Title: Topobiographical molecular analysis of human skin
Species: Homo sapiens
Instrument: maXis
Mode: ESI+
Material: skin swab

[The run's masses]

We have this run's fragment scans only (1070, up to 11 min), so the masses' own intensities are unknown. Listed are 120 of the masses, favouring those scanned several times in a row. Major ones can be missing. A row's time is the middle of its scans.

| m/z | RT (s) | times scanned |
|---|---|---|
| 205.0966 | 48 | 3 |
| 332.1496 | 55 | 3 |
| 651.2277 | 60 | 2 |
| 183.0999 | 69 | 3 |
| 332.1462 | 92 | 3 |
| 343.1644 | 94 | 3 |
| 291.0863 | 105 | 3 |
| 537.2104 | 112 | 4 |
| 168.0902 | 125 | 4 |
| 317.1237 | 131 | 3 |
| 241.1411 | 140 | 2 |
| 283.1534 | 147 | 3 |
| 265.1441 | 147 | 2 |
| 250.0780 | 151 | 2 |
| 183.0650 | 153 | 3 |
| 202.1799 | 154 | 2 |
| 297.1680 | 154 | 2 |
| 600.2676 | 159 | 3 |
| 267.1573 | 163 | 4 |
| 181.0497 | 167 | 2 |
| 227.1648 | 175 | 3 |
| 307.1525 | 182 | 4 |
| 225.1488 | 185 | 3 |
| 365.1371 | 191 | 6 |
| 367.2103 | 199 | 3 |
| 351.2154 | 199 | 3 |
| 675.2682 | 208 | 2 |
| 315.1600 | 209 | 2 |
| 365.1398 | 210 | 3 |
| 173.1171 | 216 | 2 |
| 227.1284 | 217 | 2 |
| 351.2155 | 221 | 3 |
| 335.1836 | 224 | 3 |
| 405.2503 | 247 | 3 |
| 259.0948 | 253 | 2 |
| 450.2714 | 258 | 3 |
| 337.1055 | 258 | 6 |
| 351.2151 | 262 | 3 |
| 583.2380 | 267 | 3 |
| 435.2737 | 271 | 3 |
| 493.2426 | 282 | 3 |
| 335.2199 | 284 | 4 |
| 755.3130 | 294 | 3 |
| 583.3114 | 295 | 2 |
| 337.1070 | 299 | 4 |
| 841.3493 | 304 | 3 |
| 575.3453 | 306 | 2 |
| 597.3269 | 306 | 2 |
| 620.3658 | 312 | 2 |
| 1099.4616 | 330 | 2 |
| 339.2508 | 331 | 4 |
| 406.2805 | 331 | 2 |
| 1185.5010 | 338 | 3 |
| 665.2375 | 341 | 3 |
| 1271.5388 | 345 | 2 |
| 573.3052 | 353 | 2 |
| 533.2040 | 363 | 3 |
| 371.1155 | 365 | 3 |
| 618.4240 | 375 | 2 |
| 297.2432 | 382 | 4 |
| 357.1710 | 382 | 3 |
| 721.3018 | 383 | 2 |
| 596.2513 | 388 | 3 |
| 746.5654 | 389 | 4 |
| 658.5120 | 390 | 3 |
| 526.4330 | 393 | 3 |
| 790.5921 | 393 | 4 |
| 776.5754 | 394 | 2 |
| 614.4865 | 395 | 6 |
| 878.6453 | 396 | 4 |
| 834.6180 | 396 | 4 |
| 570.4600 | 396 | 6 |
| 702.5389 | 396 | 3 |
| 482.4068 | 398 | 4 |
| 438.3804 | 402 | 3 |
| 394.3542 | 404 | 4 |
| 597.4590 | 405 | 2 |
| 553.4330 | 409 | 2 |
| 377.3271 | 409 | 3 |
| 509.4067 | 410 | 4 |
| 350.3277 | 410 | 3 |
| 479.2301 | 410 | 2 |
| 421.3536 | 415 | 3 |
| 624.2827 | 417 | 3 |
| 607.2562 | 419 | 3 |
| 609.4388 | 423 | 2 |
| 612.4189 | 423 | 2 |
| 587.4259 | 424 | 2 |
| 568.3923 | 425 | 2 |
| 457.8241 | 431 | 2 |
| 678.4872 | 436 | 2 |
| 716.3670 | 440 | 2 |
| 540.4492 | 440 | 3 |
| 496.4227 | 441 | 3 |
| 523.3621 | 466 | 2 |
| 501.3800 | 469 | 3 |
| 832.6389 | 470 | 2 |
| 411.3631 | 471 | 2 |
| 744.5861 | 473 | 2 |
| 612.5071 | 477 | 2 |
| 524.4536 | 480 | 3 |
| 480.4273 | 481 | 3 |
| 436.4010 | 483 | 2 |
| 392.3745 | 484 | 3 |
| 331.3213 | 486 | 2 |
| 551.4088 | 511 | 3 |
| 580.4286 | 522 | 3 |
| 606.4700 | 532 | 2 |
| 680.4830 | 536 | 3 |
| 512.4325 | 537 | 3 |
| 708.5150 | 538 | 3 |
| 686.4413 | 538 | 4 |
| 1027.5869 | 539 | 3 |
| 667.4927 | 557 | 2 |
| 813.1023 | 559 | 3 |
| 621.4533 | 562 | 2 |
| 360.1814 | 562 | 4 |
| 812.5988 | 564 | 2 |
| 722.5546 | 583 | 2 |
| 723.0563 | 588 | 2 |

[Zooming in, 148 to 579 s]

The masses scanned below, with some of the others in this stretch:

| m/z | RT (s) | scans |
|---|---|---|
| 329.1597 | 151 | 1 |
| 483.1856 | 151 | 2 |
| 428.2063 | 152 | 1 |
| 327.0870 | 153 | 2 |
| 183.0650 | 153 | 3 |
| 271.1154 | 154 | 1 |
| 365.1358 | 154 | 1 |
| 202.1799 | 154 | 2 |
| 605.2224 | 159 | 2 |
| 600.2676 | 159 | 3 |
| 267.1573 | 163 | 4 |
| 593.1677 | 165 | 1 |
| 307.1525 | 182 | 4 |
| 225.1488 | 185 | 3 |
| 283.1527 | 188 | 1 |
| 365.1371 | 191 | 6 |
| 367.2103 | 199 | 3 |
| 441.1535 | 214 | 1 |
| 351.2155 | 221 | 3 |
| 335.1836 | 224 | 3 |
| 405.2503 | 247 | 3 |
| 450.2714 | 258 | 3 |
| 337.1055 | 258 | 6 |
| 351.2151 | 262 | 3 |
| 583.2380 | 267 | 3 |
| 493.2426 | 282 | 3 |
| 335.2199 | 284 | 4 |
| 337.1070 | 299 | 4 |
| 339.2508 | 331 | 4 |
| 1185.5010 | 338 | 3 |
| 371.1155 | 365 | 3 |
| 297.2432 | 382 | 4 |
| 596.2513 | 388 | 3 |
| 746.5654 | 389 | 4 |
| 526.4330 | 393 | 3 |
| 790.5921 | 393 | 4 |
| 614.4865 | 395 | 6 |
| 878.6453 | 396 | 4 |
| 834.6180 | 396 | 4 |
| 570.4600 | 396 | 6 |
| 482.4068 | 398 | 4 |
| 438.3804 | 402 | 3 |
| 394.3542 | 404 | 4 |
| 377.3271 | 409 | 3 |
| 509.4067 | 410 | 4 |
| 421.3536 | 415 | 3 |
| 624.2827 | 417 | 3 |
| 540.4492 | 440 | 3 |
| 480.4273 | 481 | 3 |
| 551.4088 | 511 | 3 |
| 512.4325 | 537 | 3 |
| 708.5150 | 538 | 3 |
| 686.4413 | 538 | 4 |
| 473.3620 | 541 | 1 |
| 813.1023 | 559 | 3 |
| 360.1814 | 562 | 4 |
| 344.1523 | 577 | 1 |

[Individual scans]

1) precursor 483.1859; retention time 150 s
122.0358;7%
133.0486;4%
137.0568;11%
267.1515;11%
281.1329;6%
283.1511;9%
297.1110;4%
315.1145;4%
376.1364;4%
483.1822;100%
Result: Tentative composition C21H32NaO11+. Another ion of the same compound would help confirm this.
Peak formulas, by exact mass:
  483.1822 precursor
  297.1110 C18H17O4+
  281.1329 C13H22NaO5+
  137.0568 C6H10NaO2+
  133.0486 C5H9O4+

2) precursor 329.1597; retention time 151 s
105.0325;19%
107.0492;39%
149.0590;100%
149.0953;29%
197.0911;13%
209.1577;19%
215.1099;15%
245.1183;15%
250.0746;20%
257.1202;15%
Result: Ion C16H25O7+, likely [M+H]+ of C16H24O7; structure open. This scan alone may not settle the call.
Structure candidates for C16H24O7 [M+H]+, most likely first:
  CC(O)CCc1ccc(OC2OC(CO)C(O)C(O)C2O)cc1 11%
  other 89%
Peak formulas, by exact mass:
  245.1183 C15H17O3+
  149.0953 C10H13O+
  149.0590 C9H9O2+
  107.0492 C7H7O+
  105.0325 C7H5O+

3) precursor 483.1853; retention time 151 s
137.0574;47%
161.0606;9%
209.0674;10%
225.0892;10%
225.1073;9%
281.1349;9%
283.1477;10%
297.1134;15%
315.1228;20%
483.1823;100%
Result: [M+Na]+ of C21H32O11; a weak lead is CC(CCc1ccc(O)cc1)OC1OC(COC2OCC(O)(CO)C2O)C(O)C(O)C1O or something close to it. Another ion of the same compound would help confirm this.
Peak formulas, by exact mass:
  483.1823 precursor
  315.1228 C18H19O5+
  283.1477 C13H24NaO5+
  225.1073 C10H18NaO4+
  161.0606 C10H9O2+

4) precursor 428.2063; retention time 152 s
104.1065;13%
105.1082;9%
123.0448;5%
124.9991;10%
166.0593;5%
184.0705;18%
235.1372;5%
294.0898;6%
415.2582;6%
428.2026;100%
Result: A weak lead: LPC 9:1;O2, C17H34NO9P, [M+H]+. This scan alone may not settle the call.
Peak formulas, by exact mass:
  428.2026 precursor
  294.0898 C7H21NO9P+
  184.0705 C5H15NO4P+
  124.9991 C2H6O4P+
  123.0448 C7H7O2+
  104.1065 C5H14NO+

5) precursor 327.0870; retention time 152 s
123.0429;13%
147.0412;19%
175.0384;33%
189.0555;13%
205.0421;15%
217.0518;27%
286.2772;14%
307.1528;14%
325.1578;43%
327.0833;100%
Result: Tentative composition C18H15O6+. This scan alone may not settle the call. Much of the strong signal is not assigned to this ion.

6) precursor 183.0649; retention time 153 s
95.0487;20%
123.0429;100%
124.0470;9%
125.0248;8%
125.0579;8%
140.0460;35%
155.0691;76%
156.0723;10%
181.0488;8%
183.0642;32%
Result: Tentatively Syringaldehyde, COc1cc(C=O)cc(OC)c1O (C9H10O4, [M+H]+). Likely class: Phenols.
Structure candidates for C9H10O4 [M+H]+, most likely first:
  Syringaldehyde, COc1cc(C=O)cc(OC)c1O 68%
  other 32%
Peak formulas, by exact mass:
  183.0642 precursor
  155.0691 C8H11O3+
  125.0579 C7H9O2+
  123.0429 C7H7O2+
  95.0487 C6H7O+

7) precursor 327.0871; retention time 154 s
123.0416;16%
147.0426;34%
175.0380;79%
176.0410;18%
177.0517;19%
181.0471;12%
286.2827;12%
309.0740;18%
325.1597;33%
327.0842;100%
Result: Tentative composition C18H15O6+.
Peak formulas, by exact mass:
  327.0842 precursor
  309.0740 C18H13O5+
  181.0471 C9H9O4+
  177.0517 C10H9O3+
  175.0380 C10H7O3+
  147.0426 C9H7O2+
  123.0416 C7H7O2+

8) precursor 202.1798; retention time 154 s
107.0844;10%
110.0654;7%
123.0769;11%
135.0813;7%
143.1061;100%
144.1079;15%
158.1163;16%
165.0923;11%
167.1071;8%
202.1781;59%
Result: Tentative composition C11H24NO2+.
Structure candidates, most likely first:
  Hexanoylcholine, CCCCCC(=O)OCC[N+](C)(C)C as [M]+ 4%
  Allyl octanoate, C=CCOC(=O)CCCCCCC as [M+NH4]+ 4%
  CC(C)CCC(=O)OCC[N+](C)(C)C as [M]+ (in silico) 3%
  other 89%
Peak formulas, by exact mass:
  202.1781 precursor
  158.1163 C8H16NO2+
  143.1061 C8H15O2+
  107.0844 C8H11+

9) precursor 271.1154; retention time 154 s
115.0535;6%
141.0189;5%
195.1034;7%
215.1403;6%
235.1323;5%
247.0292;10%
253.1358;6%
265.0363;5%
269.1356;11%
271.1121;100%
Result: Composition C11H20NaO6+; not identified further. Another ion of the same compound would help confirm this.

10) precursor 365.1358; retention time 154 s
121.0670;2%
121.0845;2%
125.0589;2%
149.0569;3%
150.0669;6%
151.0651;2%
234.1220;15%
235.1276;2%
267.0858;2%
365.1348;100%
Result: Tentative composition C20H22NaO5+. Another ion of the same compound would help confirm this.

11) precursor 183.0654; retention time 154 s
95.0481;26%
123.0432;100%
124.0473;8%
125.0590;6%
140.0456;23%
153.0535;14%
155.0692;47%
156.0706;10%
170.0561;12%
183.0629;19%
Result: Tentatively Syringaldehyde, COc1cc(C=O)cc(OC)c1O (C9H10O4, [M+H]+). Likely class: Phenols.
Structure candidates for C9H10O4 [M+H]+, most likely first:
  Syringaldehyde, COc1cc(C=O)cc(OC)c1O 68%
  other 32%
Peak formulas, by exact mass:
  183.0629 precursor
  155.0692 C8H11O3+
  153.0535 C8H9O3+
  125.0590 C7H9O2+
  123.0432 C7H7O2+
  95.0481 C6H7O+

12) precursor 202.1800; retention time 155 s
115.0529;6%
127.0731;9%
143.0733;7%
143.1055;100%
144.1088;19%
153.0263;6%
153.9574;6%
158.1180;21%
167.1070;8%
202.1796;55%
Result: Tentative composition C11H24NO2+.
Peak formulas, by exact mass:
  202.1796 precursor
  158.1180 C8H16NO2+
  143.1055 C8H15O2+

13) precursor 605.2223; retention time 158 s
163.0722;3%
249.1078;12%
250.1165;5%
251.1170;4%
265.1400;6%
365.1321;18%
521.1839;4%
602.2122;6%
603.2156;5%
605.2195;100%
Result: [M+Na]+ of C28H38O13; a weak lead is Lyoniresinol 9'-glucoside, COc1cc(C2c3c(cc(OC)c(O)c3OC)CC(CO)C2COC2OC(CO)C(O)C(O)C2O)cc(OC)c1O or something close to it. This scan alone may not settle the call.
Peak formulas, by exact mass:
  605.2195 precursor
  365.1321 C20H22NaO5+
  163.0722 C8H12NaO2+

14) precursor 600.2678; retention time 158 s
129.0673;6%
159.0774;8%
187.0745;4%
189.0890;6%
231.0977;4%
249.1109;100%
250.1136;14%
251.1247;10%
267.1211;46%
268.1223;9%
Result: Appears at about the same time as scan 13, and together they fit one molecule, C28H38O13, as [M+Na]+ there and [M+NH4]+ here. [M+NH4]+ of C28H38O13; a weak lead is Lyoniresinol 9'-glucoside, COc1cc(C2c3c(cc(OC)c(O)c3OC)CC(CO)C2COC2OC(CO)C(O)C(O)C2O)cc(OC)c1O or something close to it. Likely class: Lignan glycosides.
Peak formulas, by exact mass:
  267.1211 C14H19O5+
  251.1247 C14H19O4+
  249.1109 C14H17O4+
  231.0977 C14H15O3+
  189.0890 C12H13O2+
  187.0745 C12H11O2+
  129.0673 C10H9+

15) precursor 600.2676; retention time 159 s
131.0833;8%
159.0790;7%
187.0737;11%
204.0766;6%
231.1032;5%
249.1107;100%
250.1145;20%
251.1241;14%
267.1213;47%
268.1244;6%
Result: Comes out with scan 13, and the two masses fit one molecule, C28H38O13, as [M+Na]+ there and [M+NH4]+ here. [M+NH4]+ of C28H38O13; a weak lead is Lyoniresinol 9'-glucoside, COc1cc(C2c3c(cc(OC)c(O)c3OC)CC(CO)C2COC2OC(CO)C(O)C(O)C2O)cc(OC)c1O or something close to it. Likely class: Lignan glycosides.
Peak formulas, by exact mass:
  267.1213 C14H19O5+
  251.1241 C14H19O4+
  249.1107 C14H17O4+
  187.0737 C12H11O2+
  159.0790 C11H11O+
  131.0833 C10H11+

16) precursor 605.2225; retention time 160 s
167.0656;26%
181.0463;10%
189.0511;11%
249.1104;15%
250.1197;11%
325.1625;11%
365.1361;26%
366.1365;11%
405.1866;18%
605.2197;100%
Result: [M+Na]+ of C28H38O13; a weak lead is Lyoniresinol 9'-glucoside, COc1cc(C2c3c(cc(OC)c(O)c3OC)CC(CO)C2COC2OC(CO)C(O)C(O)C2O)cc(OC)c1O or something close to it. This scan alone may not settle the call.
Peak formulas, by exact mass:
  605.2197 precursor
  189.0511 C9H10NaO3+
  181.0463 C7H10NaO4+
  167.0656 C7H12NaO3+

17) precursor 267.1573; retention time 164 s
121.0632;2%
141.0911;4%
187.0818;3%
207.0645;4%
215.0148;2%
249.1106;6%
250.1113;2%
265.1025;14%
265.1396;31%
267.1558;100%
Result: Tentative composition C15H23O4+. This scan alone may not settle the call.

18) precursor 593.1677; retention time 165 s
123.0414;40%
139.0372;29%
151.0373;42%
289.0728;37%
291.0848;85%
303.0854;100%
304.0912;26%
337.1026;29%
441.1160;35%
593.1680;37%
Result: Tentative composition C31H29O12+.
Structure candidates for C31H28O12 [M+H]+, most likely first:
  8,8'-Methylenebiscatechin, Oc1ccc(C2Oc3c(Cc4c(O)cc(O)c5c4OC(c4ccc(O)c(O)c4)C(O)C5)c(O)cc(O)c3CC2O)cc1O 38%
  Oc1ccc(C2Oc3cc(O)c(Cc4c(O)cc5c(c4O)CC(O)C(c4ccc(O)c(O)c4)O5)c(O)c3CC2O)cc1O 4%
  Oc1ccc(C2Oc3cc(O)c(Cc4c(O)cc(O)c5c4OC(c4ccc(O)c(O)c4)C(O)C5)c(O)c3CC2O)cc1O 4%
  other 54%
Peak formulas, by exact mass:
  593.1680 precursor
  441.1160 C23H21O9+
  337.1026 C20H17O5+
  303.0854 C16H15O6+
  291.0848 C15H15O6+
  289.0728 C8H17O11+
  151.0373 C8H7O3+
  139.0372 C7H7O3+

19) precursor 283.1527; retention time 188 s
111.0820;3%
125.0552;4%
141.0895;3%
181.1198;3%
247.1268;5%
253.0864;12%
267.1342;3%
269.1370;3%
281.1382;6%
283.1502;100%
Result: Tentative composition C15H23O5+. Another ion of the same compound would help confirm this.

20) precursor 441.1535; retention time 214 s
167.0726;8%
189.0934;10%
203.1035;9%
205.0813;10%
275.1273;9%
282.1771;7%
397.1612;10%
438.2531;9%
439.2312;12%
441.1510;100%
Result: Tentative composition C22H26NaO8+. Another ion of the same compound would help confirm this.

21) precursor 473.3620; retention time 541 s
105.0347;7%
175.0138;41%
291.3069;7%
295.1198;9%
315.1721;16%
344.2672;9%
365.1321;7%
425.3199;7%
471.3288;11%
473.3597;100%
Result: Tentative composition C28H50NaO4+. Another ion of the same compound would help confirm this.

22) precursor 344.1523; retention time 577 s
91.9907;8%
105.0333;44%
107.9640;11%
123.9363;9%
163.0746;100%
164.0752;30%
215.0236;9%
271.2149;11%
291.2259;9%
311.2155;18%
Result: Tentative composition C19H22NO5+.
Peak formulas, by exact mass:
  163.0746 C10H11O2+
  105.0333 C7H5O+

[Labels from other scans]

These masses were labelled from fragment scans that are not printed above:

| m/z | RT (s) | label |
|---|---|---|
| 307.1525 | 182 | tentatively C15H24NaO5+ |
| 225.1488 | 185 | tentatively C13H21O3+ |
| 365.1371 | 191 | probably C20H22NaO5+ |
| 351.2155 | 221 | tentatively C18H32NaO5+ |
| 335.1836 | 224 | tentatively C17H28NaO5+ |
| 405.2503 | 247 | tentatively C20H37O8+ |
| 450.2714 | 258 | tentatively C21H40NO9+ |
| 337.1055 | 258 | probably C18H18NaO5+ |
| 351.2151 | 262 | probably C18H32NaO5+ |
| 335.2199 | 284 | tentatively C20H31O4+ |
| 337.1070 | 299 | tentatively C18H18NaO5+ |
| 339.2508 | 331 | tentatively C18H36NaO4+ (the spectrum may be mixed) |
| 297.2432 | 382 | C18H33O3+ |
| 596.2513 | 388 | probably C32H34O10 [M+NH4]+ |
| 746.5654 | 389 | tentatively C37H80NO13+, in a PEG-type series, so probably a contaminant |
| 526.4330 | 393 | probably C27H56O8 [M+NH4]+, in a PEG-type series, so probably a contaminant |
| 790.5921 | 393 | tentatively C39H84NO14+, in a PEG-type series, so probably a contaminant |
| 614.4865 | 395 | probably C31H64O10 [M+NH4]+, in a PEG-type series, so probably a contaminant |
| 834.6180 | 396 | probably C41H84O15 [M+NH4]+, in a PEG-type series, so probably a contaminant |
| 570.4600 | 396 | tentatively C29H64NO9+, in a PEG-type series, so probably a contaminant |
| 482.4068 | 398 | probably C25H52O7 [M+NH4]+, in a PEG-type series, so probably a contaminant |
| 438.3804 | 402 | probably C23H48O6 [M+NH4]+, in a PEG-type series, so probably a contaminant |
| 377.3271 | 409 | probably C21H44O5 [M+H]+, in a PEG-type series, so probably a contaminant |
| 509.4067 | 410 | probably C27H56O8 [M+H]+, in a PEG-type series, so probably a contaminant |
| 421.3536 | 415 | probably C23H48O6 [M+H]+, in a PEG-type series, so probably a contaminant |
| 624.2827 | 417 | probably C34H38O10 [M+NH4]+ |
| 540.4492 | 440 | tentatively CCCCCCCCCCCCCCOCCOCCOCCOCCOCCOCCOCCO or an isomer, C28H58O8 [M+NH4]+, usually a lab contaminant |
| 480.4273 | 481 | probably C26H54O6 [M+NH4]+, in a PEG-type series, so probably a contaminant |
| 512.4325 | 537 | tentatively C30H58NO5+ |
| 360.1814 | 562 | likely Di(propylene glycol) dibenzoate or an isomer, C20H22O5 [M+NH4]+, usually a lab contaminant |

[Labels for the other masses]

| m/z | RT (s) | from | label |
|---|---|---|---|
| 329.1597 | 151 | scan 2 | probably C16H24O7 [M+H]+ |
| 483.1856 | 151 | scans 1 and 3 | tentatively CC(CCc1ccc(O)cc1)OC1OC(COC2OCC(O)(CO)C2O)C(O)C(O)C1O or an isomer, C21H32O11 [M+Na]+ |
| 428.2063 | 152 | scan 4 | tentatively LPC 9:1;O2, C17H34NO9P [M+H]+ |
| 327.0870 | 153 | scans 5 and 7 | tentatively C18H15O6+ (the spectrum may be mixed) |
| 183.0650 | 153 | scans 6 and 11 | tentatively Syringaldehyde, C9H10O4 [M+H]+ |
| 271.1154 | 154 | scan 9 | probably C11H20NaO6+ |
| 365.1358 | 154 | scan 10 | tentatively C20H22NaO5+ |
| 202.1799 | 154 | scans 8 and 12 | tentatively C11H24NO2+ |
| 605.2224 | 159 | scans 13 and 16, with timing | probably [M+Na]+ of the molecule that gives 600.2676 (tentatively Lyoniresinol 9'-glucoside or an isomer) |
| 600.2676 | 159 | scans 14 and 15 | tentatively Lyoniresinol 9'-glucoside or an isomer, C28H38O13 [M+NH4]+ |
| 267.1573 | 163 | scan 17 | tentatively C15H23O4+ |
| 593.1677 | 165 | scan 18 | tentatively C31H29O12+ |
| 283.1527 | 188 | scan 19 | tentatively C15H23O5+ |
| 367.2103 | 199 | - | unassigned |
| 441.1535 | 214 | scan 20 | tentatively C22H26NaO8+ |
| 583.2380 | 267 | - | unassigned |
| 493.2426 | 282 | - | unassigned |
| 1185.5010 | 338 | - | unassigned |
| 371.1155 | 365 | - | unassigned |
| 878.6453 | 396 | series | likely a PEG-type polymer or detergent, one of a series with steps of C2H4O |
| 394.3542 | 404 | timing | probably [M+NH4]+ of the molecule that gives 377.3271 (C21H44O5), in a PEG-type series, so probably a contaminant |
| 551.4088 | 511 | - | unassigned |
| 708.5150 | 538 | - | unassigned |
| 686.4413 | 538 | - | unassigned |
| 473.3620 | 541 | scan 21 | tentatively C28H50NaO4+ |
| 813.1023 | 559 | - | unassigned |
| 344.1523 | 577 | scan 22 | tentatively C19H22NO5+ |

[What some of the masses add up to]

- At 159 s, 2 masses probably come from one molecule, tentatively Lyoniresinol 9'-glucoside or an isomer (C28H38O13): 600.2676 [M+NH4]+ and 605.2224 [M+Na]+.
- At 409 s, 2 masses probably come from one molecule, C21H44O5, in a PEG-type series, so probably a contaminant: 377.3271 [M+H]+ and 394.3542 [M+NH4]+.